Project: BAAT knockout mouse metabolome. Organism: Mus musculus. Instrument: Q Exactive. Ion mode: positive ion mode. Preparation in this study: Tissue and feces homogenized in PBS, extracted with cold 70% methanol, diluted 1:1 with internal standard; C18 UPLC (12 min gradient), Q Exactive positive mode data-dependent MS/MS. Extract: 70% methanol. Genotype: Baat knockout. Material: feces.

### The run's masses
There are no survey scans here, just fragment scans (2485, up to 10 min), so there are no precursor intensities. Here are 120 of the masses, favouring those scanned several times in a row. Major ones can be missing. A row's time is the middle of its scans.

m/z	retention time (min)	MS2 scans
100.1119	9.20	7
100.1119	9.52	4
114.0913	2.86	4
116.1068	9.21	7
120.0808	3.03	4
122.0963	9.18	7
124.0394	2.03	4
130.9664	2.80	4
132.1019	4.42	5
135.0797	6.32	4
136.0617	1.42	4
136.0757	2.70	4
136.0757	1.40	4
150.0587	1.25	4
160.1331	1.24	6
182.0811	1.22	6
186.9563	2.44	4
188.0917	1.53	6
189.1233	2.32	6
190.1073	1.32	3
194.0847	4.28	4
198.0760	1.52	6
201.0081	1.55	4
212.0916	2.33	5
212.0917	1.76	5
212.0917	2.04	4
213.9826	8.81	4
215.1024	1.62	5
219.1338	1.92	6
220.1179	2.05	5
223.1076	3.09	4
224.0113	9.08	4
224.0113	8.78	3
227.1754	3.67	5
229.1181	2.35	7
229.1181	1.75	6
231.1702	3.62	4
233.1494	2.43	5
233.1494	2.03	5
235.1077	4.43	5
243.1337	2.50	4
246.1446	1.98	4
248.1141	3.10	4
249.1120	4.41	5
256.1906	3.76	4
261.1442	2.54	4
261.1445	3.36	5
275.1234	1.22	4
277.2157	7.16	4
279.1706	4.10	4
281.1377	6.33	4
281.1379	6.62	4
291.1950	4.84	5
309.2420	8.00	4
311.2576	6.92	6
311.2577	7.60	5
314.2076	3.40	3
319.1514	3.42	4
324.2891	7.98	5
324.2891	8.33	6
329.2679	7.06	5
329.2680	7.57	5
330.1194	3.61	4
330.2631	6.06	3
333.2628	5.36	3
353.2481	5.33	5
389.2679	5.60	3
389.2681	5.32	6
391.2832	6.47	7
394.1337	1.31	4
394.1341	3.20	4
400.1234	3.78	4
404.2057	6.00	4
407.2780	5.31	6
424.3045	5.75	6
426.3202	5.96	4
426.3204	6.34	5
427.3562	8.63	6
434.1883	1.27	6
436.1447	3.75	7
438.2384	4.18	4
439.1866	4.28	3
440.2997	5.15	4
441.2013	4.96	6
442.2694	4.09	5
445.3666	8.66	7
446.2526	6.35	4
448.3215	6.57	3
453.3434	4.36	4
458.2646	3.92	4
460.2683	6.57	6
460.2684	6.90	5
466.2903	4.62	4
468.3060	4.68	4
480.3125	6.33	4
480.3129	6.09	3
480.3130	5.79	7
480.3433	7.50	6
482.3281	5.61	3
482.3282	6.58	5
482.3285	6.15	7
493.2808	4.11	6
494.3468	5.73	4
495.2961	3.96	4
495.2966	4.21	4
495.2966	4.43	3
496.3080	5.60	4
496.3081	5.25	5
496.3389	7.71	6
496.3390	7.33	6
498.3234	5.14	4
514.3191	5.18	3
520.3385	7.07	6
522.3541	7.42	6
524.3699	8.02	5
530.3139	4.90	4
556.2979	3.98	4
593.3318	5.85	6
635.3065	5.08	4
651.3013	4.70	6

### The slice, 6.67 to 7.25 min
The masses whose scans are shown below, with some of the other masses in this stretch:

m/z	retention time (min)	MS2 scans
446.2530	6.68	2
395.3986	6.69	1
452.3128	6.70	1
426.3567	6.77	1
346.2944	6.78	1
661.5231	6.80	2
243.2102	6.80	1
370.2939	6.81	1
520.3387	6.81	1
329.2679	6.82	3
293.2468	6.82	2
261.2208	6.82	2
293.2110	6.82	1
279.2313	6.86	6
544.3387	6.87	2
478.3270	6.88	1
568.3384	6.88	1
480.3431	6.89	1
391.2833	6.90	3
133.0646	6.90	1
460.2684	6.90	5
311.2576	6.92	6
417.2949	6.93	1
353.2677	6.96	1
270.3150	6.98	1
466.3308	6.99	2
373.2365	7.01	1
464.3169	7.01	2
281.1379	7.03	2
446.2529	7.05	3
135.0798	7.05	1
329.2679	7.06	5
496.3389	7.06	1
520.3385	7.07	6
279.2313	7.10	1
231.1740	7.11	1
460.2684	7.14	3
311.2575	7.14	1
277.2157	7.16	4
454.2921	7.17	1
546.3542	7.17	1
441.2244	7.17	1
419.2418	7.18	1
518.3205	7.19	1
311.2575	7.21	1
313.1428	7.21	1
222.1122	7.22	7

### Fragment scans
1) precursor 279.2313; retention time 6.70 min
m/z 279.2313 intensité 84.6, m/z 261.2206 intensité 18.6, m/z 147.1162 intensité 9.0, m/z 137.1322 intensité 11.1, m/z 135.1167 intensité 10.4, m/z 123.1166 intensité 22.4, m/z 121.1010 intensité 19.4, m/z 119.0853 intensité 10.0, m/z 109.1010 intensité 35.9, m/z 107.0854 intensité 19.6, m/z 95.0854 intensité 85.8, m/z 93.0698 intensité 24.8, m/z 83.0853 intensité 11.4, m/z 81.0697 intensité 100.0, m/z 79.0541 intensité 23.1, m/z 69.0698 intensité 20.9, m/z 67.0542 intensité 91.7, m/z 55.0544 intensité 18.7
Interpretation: Composition C18H31O2+; not identified further. Estimated probability 1.00. Class: Fatty Acyls.
Peaks:
- 279.2313 C18H31O2+ precursor
- 261.2206 C18H29O+ loss of H2O
- 147.1162 C11H15+
- 137.1322 C10H17+
- 135.1167 C10H15+
- 123.1166 C9H15+
- 121.1010 C9H13+
- 119.0853 C9H11+
- 109.1010 C8H13+
- 107.0854 C8H11+
- 95.0854 C7H11+
- 93.0698 C7H9+
- 83.0853 C6H11+
- 81.0697 C6H9+
- 79.0541 C6H7+
- 69.0698 C5H9+
- 67.0542 C5H7+
- 55.0544 C4H7+

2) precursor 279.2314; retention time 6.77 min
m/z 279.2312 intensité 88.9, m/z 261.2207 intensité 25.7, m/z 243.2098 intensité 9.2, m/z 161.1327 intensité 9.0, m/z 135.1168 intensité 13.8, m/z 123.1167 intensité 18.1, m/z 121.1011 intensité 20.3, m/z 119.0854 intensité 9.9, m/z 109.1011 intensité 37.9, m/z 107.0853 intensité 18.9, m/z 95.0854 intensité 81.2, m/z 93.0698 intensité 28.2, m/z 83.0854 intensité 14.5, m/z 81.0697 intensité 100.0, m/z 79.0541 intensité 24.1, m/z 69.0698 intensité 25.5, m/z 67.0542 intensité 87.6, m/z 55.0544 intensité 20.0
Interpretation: Composition C18H31O2+; not identified further. Estimated probability 1.00. Class: Fatty Acyls.
Peaks:
- 279.2312 C18H31O2+ precursor
- 261.2207 C18H29O+ loss of H2O
- 243.2098 C18H27+ loss of 2 H2O
- 161.1327 C12H17+
- 135.1168 C10H15+
- 123.1167 C9H15+
- 121.1011 C9H13+
- 119.0854 C9H11+
- 109.1011 C8H13+
- 107.0853 C8H11+
- 95.0854 C7H11+
- 93.0698 C7H9+
- 83.0854 C6H11+
- 81.0697 C6H9+
- 79.0541 C6H7+
- 69.0698 C5H9+
- 67.0542 C5H7+
- 55.0544 C4H7+

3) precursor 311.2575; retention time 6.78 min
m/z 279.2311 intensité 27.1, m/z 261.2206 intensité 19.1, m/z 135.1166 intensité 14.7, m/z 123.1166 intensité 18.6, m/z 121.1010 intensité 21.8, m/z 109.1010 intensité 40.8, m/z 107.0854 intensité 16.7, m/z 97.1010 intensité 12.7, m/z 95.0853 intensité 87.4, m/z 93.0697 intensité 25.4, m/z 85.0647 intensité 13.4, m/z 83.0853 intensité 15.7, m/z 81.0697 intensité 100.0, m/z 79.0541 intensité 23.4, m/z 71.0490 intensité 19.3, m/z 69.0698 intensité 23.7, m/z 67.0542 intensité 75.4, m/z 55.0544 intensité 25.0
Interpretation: Composition C19H35O3+; not identified further. Estimated probability 1.00. Class: Fatty Acyls.
Peaks:
- 279.2311 C18H31O2+ loss of CH4O
- 261.2206 C18H29O+
- 135.1166 C10H15+
- 123.1166 C9H15+
- 121.1010 C9H13+
- 109.1010 C8H13+
- 107.0854 C8H11+
- 97.1010 C7H13+
- 95.0853 C7H11+
- 93.0697 C7H9+
- 85.0647 C5H9O+
- 83.0853 C6H11+
- 81.0697 C6H9+
- 79.0541 C6H7+
- 71.0490 C4H7O+
- 69.0698 C5H9+
- 67.0542 C5H7+
- 55.0544 C4H7+

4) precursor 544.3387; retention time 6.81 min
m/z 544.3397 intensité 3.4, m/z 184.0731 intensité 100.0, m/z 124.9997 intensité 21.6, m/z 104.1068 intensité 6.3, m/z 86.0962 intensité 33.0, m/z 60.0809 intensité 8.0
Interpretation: LPC 20:4, C28H50NO7P, [M+H]+; lysophosphatidylcholine by its class-specific fragments. Double-bond position and branching are not determined.
Peaks:
- 544.3397 C28H51NO7P+ precursor
- 184.0731 C5H15NO4P+
- 124.9997 C2H6O4P+
- 104.1068 C5H14NO+
- 86.0962 C5H12N+
- 60.0809 C3H10N+

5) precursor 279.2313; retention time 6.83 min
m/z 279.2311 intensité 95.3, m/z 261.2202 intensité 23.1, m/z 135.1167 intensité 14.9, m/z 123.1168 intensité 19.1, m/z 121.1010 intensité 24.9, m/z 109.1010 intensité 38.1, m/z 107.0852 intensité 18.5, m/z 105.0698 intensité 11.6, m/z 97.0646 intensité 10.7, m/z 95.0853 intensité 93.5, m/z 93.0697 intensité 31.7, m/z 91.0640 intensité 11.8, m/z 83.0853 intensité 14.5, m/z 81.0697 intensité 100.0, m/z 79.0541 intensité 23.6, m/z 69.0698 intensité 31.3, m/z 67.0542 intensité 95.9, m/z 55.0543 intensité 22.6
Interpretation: Composition C18H31O2+; not identified further. Estimated probability 1.00. Class: Fatty Acyls.
Peaks:
- 279.2311 C18H31O2+ precursor
- 261.2202 C18H29O+ loss of H2O
- 135.1167 C10H15+
- 123.1168 C9H15+
- 121.1010 C9H13+
- 109.1010 C8H13+
- 107.0852 C8H11+
- 105.0698 C8H9+
- 97.0646 C6H9O+
- 95.0853 C7H11+
- 93.0697 C7H9+
- 83.0853 C6H11+
- 81.0697 C6H9+
- 79.0541 C6H7+
- 69.0698 C5H9+
- 67.0542 C5H7+
- 55.0543 C4H7+

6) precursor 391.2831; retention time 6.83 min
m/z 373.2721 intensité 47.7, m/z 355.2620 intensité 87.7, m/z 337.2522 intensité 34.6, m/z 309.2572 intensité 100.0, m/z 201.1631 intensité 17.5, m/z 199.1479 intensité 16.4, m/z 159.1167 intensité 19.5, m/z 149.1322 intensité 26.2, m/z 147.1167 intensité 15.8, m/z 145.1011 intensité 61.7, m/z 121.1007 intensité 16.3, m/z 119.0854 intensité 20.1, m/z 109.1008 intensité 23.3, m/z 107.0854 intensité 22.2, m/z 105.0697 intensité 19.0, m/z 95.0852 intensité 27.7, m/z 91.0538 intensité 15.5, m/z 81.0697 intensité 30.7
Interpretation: Level 2: 12-Ketolithocholic acid | C24H38O4 | [M+H]+ | CC(CCC(=O)O)C1CCC2C3CCC4CC(O)CCC4(C)C3CC(=O)C12C. Belongs to Lipids and lipid-like molecules / Steroids and steroid derivatives.
Peaks:
- 355.2620 C24H35O2+ loss of 2 H2O
- 337.2522 C24H33O+ loss of 3 H2O
- 309.2572 C23H33+
- 201.1631 C15H21+
- 199.1479 C15H19+
- 159.1167 C12H15+
- 149.1322 C11H17+
- 147.1167 C11H15+
- 145.1011 C11H13+
- 121.1007 C9H13+
- 119.0854 C9H11+
- 109.1008 C8H13+
- 107.0854 C8H11+
- 105.0697 C8H9+
- 95.0852 C7H11+
- 91.0538 C7H7+
- 81.0697 C6H9+

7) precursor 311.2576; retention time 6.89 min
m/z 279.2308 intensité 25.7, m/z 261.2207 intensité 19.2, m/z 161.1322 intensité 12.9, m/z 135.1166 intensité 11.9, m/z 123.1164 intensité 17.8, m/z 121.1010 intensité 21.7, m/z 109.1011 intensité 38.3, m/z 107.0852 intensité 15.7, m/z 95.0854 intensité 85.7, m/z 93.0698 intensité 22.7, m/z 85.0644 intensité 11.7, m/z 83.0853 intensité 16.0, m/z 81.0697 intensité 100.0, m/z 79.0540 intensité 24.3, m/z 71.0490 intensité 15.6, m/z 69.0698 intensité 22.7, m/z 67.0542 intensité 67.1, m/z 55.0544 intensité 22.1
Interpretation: Composition C19H35O3+; not identified further. Estimated probability 1.00. Class: Fatty Acyls.
Peaks:
- 279.2308 C18H31O2+ loss of CH4O
- 261.2207 C18H29O+
- 161.1322 C12H17+
- 135.1166 C10H15+
- 123.1164 C9H15+
- 121.1010 C9H13+
- 109.1011 C8H13+
- 107.0852 C8H11+
- 95.0854 C7H11+
- 93.0698 C7H9+
- 85.0644 C5H9O+
- 83.0853 C6H11+
- 81.0697 C6H9+
- 79.0540 C6H7+
- 71.0490 C4H7O+
- 69.0698 C5H9+
- 67.0542 C5H7+
- 55.0544 C4H7+

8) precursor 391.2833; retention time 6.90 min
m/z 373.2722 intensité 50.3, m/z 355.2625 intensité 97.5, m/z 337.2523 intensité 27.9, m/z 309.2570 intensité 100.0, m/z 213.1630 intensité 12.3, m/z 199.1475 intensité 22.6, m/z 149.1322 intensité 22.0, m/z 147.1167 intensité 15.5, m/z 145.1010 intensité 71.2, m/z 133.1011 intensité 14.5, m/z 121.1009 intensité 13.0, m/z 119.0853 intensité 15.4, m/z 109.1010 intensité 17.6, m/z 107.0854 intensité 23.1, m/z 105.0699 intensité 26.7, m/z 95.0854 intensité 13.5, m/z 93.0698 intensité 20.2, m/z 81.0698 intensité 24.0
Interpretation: C24H38O4, seen as [M+H]+. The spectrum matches 12-Ketolithocholic acid, CC(CCC(=O)O)C1CCC2C3CCC4CC(O)CCC4(C)C3CC(=O)C12C (MSI level 2). Class: Lipids and lipid-like molecules > Steroids and steroid derivatives.
Peaks:
- 355.2625 C24H35O2+ loss of 2 H2O
- 337.2523 C24H33O+ loss of 3 H2O
- 309.2570 C23H33+
- 213.1630 C16H21+
- 199.1475 C15H19+
- 149.1322 C11H17+
- 147.1167 C11H15+
- 145.1010 C11H13+
- 133.1011 C10H13+
- 121.1009 C9H13+
- 119.0853 C9H11+
- 109.1010 C8H13+
- 107.0854 C8H11+
- 105.0699 C8H9+
- 95.0854 C7H11+
- 93.0698 C7H9+
- 81.0698 C6H9+

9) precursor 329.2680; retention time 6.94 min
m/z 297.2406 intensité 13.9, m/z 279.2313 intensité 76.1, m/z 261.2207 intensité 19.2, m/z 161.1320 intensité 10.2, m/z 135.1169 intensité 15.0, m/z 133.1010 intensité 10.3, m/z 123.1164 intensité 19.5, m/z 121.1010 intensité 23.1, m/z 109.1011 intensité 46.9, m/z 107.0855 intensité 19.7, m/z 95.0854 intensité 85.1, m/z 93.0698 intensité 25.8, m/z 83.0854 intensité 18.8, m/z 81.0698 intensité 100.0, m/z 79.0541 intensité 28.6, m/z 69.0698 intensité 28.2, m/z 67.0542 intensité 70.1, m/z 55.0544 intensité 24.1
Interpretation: Ion C19H37O4+, likely [M+H]+ of C19H36O4; structure open. Estimated probability 0.87.
Peaks:
- 279.2313 C18H31O2+
- 261.2207 C18H29O+
- 161.1320 C12H17+
- 135.1169 C10H15+
- 133.1010 C10H13+
- 123.1164 C9H15+
- 121.1010 C9H13+
- 109.1011 C8H13+
- 107.0855 C8H11+
- 95.0854 C7H11+
- 93.0698 C7H9+
- 83.0854 C6H11+
- 81.0698 C6H9+
- 79.0541 C6H7+
- 69.0698 C5H9+
- 67.0542 C5H7+
- 55.0544 C4H7+

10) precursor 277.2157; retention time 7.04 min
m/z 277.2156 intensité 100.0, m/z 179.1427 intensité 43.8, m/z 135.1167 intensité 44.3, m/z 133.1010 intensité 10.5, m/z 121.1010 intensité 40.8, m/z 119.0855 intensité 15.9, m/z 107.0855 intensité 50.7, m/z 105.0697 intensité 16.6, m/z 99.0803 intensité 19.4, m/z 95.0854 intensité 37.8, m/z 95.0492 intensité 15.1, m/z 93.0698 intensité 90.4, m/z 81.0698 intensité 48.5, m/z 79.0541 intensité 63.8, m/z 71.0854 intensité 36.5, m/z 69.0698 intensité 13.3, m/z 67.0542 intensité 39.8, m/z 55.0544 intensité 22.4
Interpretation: Composition C18H29O2+; not identified further. Estimated probability 1.00.
Peaks:
- 277.2156 C18H29O2+ precursor
- 179.1427 C12H19O+ loss of C6H10O
- 135.1167 C10H15+
- 133.1010 C10H13+
- 121.1010 C9H13+
- 119.0855 C9H11+
- 107.0855 C8H11+
- 105.0697 C8H9+
- 99.0803 C6H11O+
- 95.0854 C7H11+
- 95.0492 C6H7O+
- 93.0698 C7H9+
- 81.0698 C6H9+
- 79.0541 C6H7+
- 71.0854 C5H11+
- 69.0698 C5H9+
- 67.0542 C5H7+
- 55.0544 C4H7+

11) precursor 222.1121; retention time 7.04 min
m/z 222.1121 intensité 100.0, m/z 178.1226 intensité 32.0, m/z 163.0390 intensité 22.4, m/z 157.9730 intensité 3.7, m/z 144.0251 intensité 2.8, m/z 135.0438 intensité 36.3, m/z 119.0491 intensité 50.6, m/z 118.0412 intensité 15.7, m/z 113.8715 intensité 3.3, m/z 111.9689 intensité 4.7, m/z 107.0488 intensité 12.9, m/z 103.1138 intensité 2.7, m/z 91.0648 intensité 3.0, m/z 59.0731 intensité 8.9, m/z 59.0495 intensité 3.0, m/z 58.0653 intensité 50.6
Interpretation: Composition C12H16NO3+; not identified further. Estimated probability 1.00.
Peaks:
- 222.1121 C12H16NO3+ precursor
- 178.1226 C11H16NO+ loss of CO2
- 163.0390 C9H7O3+ loss of C3H9N
- 135.0438 C8H7O2+ loss of C4H9NO
- 119.0491 C8H7O+
- 118.0412 C8H6O+•
- 107.0488 C7H7O+
- 59.0495 C3H7O+
- 58.0653 C3H8N+

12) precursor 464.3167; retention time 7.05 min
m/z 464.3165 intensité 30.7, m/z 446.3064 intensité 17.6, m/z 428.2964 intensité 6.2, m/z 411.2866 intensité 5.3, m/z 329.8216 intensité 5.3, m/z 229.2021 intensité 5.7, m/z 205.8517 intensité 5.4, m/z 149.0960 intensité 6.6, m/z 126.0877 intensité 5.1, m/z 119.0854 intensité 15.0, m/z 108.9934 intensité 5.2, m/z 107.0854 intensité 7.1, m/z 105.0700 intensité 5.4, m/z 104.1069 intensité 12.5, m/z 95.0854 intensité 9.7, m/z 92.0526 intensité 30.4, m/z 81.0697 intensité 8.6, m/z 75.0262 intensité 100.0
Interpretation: Composition C27H46NO3S+; not identified further. Estimated probability 0.98. Class: Steroids and steroid derivatives.
Structure candidates, most likely first:
- CSCCNC(=O)CCC(C)C1CCC2C3C(O)CC4CC(=O)CCC4(C)C3CCC12C as [M+H]+ (in silico), p=0.17
- CSCCNC(=O)CCC(C)C1CCC2C3C(O)C(O)C4CC(O)CCC4(C)C3CCC12C as [M+H-H2O]+, p=0.05
- none of these, p=0.78
Peaks:
- 464.3165 C27H46NO3S+ precursor
- 446.3064 C27H44NO2S+ loss of H2O
- 428.2964 C27H42NOS+ loss of 2 H2O
- 149.0960 C10H13O+
- 119.0854 C9H11+
- 107.0854 C8H11+
- 105.0700 C8H9+
- 104.1069 C5H14NO+
- 95.0854 C7H11+
- 92.0526 C3H10NS+
- 81.0697 C6H9+
- 75.0262 C3H7S+

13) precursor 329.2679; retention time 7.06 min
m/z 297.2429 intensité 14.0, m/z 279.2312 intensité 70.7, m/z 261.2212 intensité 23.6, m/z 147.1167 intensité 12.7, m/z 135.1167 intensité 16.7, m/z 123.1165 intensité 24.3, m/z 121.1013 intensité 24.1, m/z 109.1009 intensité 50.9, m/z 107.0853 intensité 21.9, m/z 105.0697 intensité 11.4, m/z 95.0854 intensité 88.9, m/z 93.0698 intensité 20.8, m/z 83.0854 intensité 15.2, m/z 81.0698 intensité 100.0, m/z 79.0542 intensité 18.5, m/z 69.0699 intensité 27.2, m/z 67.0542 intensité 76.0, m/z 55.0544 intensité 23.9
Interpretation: Ion C19H37O4+, likely [M+H]+ of C19H36O4; structure open. Estimated probability 0.87.
Peaks:
- 297.2429 C18H33O3+ loss of CH4O
- 279.2312 C18H31O2+
- 261.2212 C18H29O+
- 147.1167 C11H15+
- 135.1167 C10H15+
- 123.1165 C9H15+
- 121.1013 C9H13+
- 109.1009 C8H13+
- 107.0853 C8H11+
- 105.0697 C8H9+
- 95.0854 C7H11+
- 93.0698 C7H9+
- 83.0854 C6H11+
- 81.0698 C6H9+
- 79.0542 C6H7+
- 69.0699 C5H9+
- 67.0542 C5H7+
- 55.0544 C4H7+

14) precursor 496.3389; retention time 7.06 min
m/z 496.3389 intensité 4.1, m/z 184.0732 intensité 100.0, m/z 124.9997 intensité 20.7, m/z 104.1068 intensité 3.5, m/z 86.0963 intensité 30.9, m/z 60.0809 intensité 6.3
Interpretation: Lipid: LPC 16:0 (C24H50NO7P, [M+H]+).
Peaks:
- 496.3389 C24H51NO7P+ precursor
- 184.0732 C5H15NO4P+
- 124.9997 C2H6O4P+
- 86.0963 C5H12N+
- 60.0809 C3H10N+

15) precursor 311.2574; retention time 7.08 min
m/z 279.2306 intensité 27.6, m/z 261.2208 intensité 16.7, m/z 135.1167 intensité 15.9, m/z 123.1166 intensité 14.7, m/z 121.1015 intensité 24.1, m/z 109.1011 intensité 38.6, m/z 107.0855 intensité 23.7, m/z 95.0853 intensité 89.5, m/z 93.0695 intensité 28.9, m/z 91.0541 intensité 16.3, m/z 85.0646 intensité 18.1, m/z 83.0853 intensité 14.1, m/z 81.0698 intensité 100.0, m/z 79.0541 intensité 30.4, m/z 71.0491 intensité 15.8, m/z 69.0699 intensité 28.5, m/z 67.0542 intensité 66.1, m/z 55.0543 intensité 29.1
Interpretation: Composition C19H35O3+; not identified further. Estimated probability 1.00. Class: Fatty Acyls.
Peaks:
- 279.2306 C18H31O2+ loss of CH4O
- 261.2208 C18H29O+
- 135.1167 C10H15+
- 123.1166 C9H15+
- 121.1015 C9H13+
- 109.1011 C8H13+
- 107.0855 C8H11+
- 95.0853 C7H11+
- 93.0695 C7H9+
- 91.0541 C7H7+
- 85.0646 C5H9O+
- 83.0853 C6H11+
- 81.0698 C6H9+
- 79.0541 C6H7+
- 71.0491 C4H7O+
- 69.0699 C5H9+
- 67.0542 C5H7+
- 55.0543 C4H7+

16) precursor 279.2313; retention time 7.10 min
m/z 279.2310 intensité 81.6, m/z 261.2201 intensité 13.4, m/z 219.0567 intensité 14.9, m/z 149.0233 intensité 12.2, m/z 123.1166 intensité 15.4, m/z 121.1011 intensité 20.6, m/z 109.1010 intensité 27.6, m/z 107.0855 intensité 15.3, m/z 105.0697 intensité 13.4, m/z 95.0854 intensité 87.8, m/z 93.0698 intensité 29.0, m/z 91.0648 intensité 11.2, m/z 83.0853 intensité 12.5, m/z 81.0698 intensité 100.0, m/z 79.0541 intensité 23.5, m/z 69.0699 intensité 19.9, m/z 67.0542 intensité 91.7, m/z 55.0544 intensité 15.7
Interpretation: Composition C18H31O2+; not identified further. Estimated probability 1.00. Class: Fatty Acyls.
Peaks:
- 279.2310 C18H31O2+ precursor
- 261.2201 C18H29O+ loss of H2O
- 123.1166 C9H15+
- 121.1011 C9H13+
- 109.1010 C8H13+
- 107.0855 C8H11+
- 105.0697 C8H9+
- 95.0854 C7H11+
- 93.0698 C7H9+
- 83.0853 C6H11+
- 81.0698 C6H9+
- 79.0541 C6H7+
- 69.0699 C5H9+
- 67.0542 C5H7+
- 55.0544 C4H7+

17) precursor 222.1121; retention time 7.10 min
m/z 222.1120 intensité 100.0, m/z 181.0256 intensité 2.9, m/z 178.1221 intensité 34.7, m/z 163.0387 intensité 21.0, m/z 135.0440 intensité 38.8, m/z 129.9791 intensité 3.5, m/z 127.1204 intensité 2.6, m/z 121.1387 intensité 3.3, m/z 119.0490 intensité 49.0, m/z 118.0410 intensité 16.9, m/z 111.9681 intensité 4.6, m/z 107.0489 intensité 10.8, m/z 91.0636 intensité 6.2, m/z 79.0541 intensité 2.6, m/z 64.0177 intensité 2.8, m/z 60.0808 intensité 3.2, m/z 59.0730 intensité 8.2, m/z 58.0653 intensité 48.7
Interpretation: Composition C12H16NO3+; not identified further. Estimated probability 1.00.
Peaks:
- 222.1120 C12H16NO3+ precursor
- 178.1221 C11H16NO+ loss of CO2
- 163.0387 C9H7O3+ loss of C3H9N
- 135.0440 C8H7O2+ loss of C4H9NO
- 119.0490 C8H7O+
- 118.0410 C8H6O+•
- 107.0489 C7H7O+
- 79.0541 C6H7+
- 64.0177 C4H2N+
- 60.0808 C3H10N+
- 58.0653 C3H8N+

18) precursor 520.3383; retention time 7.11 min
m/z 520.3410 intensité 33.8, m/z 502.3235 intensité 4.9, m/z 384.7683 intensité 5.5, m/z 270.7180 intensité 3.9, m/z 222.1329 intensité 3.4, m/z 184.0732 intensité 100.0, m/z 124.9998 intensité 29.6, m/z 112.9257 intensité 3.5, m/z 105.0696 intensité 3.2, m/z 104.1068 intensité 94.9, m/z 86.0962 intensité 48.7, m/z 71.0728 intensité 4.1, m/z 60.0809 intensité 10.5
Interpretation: LPC 18:2, C26H50NO7P, [M+H]+; lysophosphatidylcholine by its class-specific fragments.
Peaks:
- 520.3410 C26H51NO7P+ precursor
- 184.0732 C5H15NO4P+
- 124.9998 C2H6O4P+
- 104.1068 C5H14NO+
- 86.0962 C5H12N+
- 60.0809 C3H10N+

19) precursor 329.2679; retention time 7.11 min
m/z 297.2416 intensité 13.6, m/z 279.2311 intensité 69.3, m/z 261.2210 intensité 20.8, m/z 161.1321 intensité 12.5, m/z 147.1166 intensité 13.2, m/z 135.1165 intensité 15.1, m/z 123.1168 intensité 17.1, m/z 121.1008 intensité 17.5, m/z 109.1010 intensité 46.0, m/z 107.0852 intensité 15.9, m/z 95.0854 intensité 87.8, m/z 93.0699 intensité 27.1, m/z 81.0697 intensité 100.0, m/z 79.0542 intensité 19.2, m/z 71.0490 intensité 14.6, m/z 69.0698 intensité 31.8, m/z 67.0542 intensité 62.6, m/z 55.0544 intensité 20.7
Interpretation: Ion C19H37O4+, likely [M+H]+ of C19H36O4; structure open. Estimated probability 0.87.
Peaks:
- 297.2416 C18H33O3+ loss of CH4O
- 279.2311 C18H31O2+
- 261.2210 C18H29O+
- 161.1321 C12H17+
- 147.1166 C11H15+
- 135.1165 C10H15+
- 123.1168 C9H15+
- 121.1008 C9H13+
- 109.1010 C8H13+
- 107.0852 C8H11+
- 95.0854 C7H11+
- 93.0699 C7H9+
- 81.0697 C6H9+
- 79.0542 C6H7+
- 71.0490 C4H7O+
- 69.0698 C5H9+
- 67.0542 C5H7+
- 55.0544 C4H7+

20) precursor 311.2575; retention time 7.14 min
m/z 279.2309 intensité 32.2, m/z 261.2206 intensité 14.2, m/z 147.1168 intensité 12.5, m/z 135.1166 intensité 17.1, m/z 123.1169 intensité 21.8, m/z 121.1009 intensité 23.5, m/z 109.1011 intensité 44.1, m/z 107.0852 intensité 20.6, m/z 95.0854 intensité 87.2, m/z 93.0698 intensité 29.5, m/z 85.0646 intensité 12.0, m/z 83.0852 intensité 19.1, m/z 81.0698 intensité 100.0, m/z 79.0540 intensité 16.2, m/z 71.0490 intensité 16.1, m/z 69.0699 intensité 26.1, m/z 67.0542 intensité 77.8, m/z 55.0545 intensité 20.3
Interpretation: Composition C19H35O3+; not identified further. Estimated probability 1.00. Class: Fatty Acyls.
Peaks:
- 279.2309 C18H31O2+ loss of CH4O
- 261.2206 C18H29O+
- 147.1168 C11H15+
- 135.1166 C10H15+
- 123.1169 C9H15+
- 121.1009 C9H13+
- 109.1011 C8H13+
- 107.0852 C8H11+
- 95.0854 C7H11+
- 93.0698 C7H9+
- 85.0646 C5H9O+
- 83.0852 C6H11+
- 81.0698 C6H9+
- 79.0540 C6H7+
- 71.0490 C4H7O+
- 69.0699 C5H9+
- 67.0542 C5H7+
- 55.0545 C4H7+

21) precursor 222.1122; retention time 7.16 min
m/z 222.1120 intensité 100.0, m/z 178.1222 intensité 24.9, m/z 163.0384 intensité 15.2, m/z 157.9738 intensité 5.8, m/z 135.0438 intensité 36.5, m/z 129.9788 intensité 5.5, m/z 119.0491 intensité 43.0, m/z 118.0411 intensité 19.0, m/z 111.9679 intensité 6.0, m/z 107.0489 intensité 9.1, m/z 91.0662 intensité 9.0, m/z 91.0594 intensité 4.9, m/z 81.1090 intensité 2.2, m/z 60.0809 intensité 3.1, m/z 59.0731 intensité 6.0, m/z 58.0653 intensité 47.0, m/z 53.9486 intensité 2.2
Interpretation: Composition C12H16NO3+; not identified further. Estimated probability 1.00.
Peaks:
- 222.1120 C12H16NO3+ precursor
- 178.1222 C11H16NO+ loss of CO2
- 163.0384 C9H7O3+ loss of C3H9N
- 135.0438 C8H7O2+ loss of C4H9NO
- 119.0491 C8H7O+
- 118.0411 C8H6O+•
- 107.0489 C7H7O+
- 60.0809 C3H10N+
- 58.0653 C3H8N+

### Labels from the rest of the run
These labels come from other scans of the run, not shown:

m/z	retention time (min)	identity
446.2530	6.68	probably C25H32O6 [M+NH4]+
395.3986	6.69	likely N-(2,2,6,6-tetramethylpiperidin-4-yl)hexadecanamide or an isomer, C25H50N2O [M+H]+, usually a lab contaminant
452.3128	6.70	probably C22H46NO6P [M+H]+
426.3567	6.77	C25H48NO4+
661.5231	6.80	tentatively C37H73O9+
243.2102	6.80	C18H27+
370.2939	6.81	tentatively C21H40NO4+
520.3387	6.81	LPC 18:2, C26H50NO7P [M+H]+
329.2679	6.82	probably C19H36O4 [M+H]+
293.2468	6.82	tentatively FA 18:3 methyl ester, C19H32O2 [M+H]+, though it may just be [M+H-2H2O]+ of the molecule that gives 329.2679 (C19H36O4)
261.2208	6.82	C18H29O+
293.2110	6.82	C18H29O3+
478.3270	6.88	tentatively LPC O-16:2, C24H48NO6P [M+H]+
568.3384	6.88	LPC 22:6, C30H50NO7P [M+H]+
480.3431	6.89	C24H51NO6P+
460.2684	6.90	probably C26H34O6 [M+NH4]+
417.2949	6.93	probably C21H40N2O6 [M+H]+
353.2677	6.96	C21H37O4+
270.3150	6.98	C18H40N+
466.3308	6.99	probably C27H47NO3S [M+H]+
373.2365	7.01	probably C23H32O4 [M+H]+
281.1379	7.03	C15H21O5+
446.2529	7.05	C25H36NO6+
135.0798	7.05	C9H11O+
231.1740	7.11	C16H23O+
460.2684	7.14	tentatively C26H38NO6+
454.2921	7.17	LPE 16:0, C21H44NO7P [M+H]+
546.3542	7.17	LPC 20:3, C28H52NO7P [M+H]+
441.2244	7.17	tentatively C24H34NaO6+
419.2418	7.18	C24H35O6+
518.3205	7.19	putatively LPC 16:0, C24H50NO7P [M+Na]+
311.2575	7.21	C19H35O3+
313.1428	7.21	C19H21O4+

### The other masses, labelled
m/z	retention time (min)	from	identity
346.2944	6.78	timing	probably [M+NH4]+ of the molecule that gives 329.2679 (C19H36O4)
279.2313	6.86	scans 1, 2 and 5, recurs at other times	C18H31O2+ (perhaps background, or a peak's tail)
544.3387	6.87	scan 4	LPC 20:4, C28H50NO7P [M+H]+
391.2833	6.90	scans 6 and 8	putatively 12-Ketolithocholic acid, C24H38O4 [M+H]+
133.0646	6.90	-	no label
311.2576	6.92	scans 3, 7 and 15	C19H35O3+
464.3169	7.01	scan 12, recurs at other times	C27H46NO3S+ (perhaps background, or a peak's tail)
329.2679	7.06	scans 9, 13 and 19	probably C19H36O4 [M+H]+
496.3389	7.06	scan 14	LPC 16:0, C24H50NO7P [M+H]+
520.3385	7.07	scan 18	LPC 18:2, C26H50NO7P [M+H]+
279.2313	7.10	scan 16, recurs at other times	C18H31O2+ (perhaps background, or a peak's tail)
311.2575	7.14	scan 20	C19H35O3+
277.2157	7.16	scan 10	C18H29O2+
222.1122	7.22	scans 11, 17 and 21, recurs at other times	C12H16NO3+ (perhaps background, or a peak's tail)

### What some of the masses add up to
- At 6.82 min, 2 masses probably come from one molecule, C19H36O4: 329.2679 [M+H]+ and 346.2944 [M+NH4]+.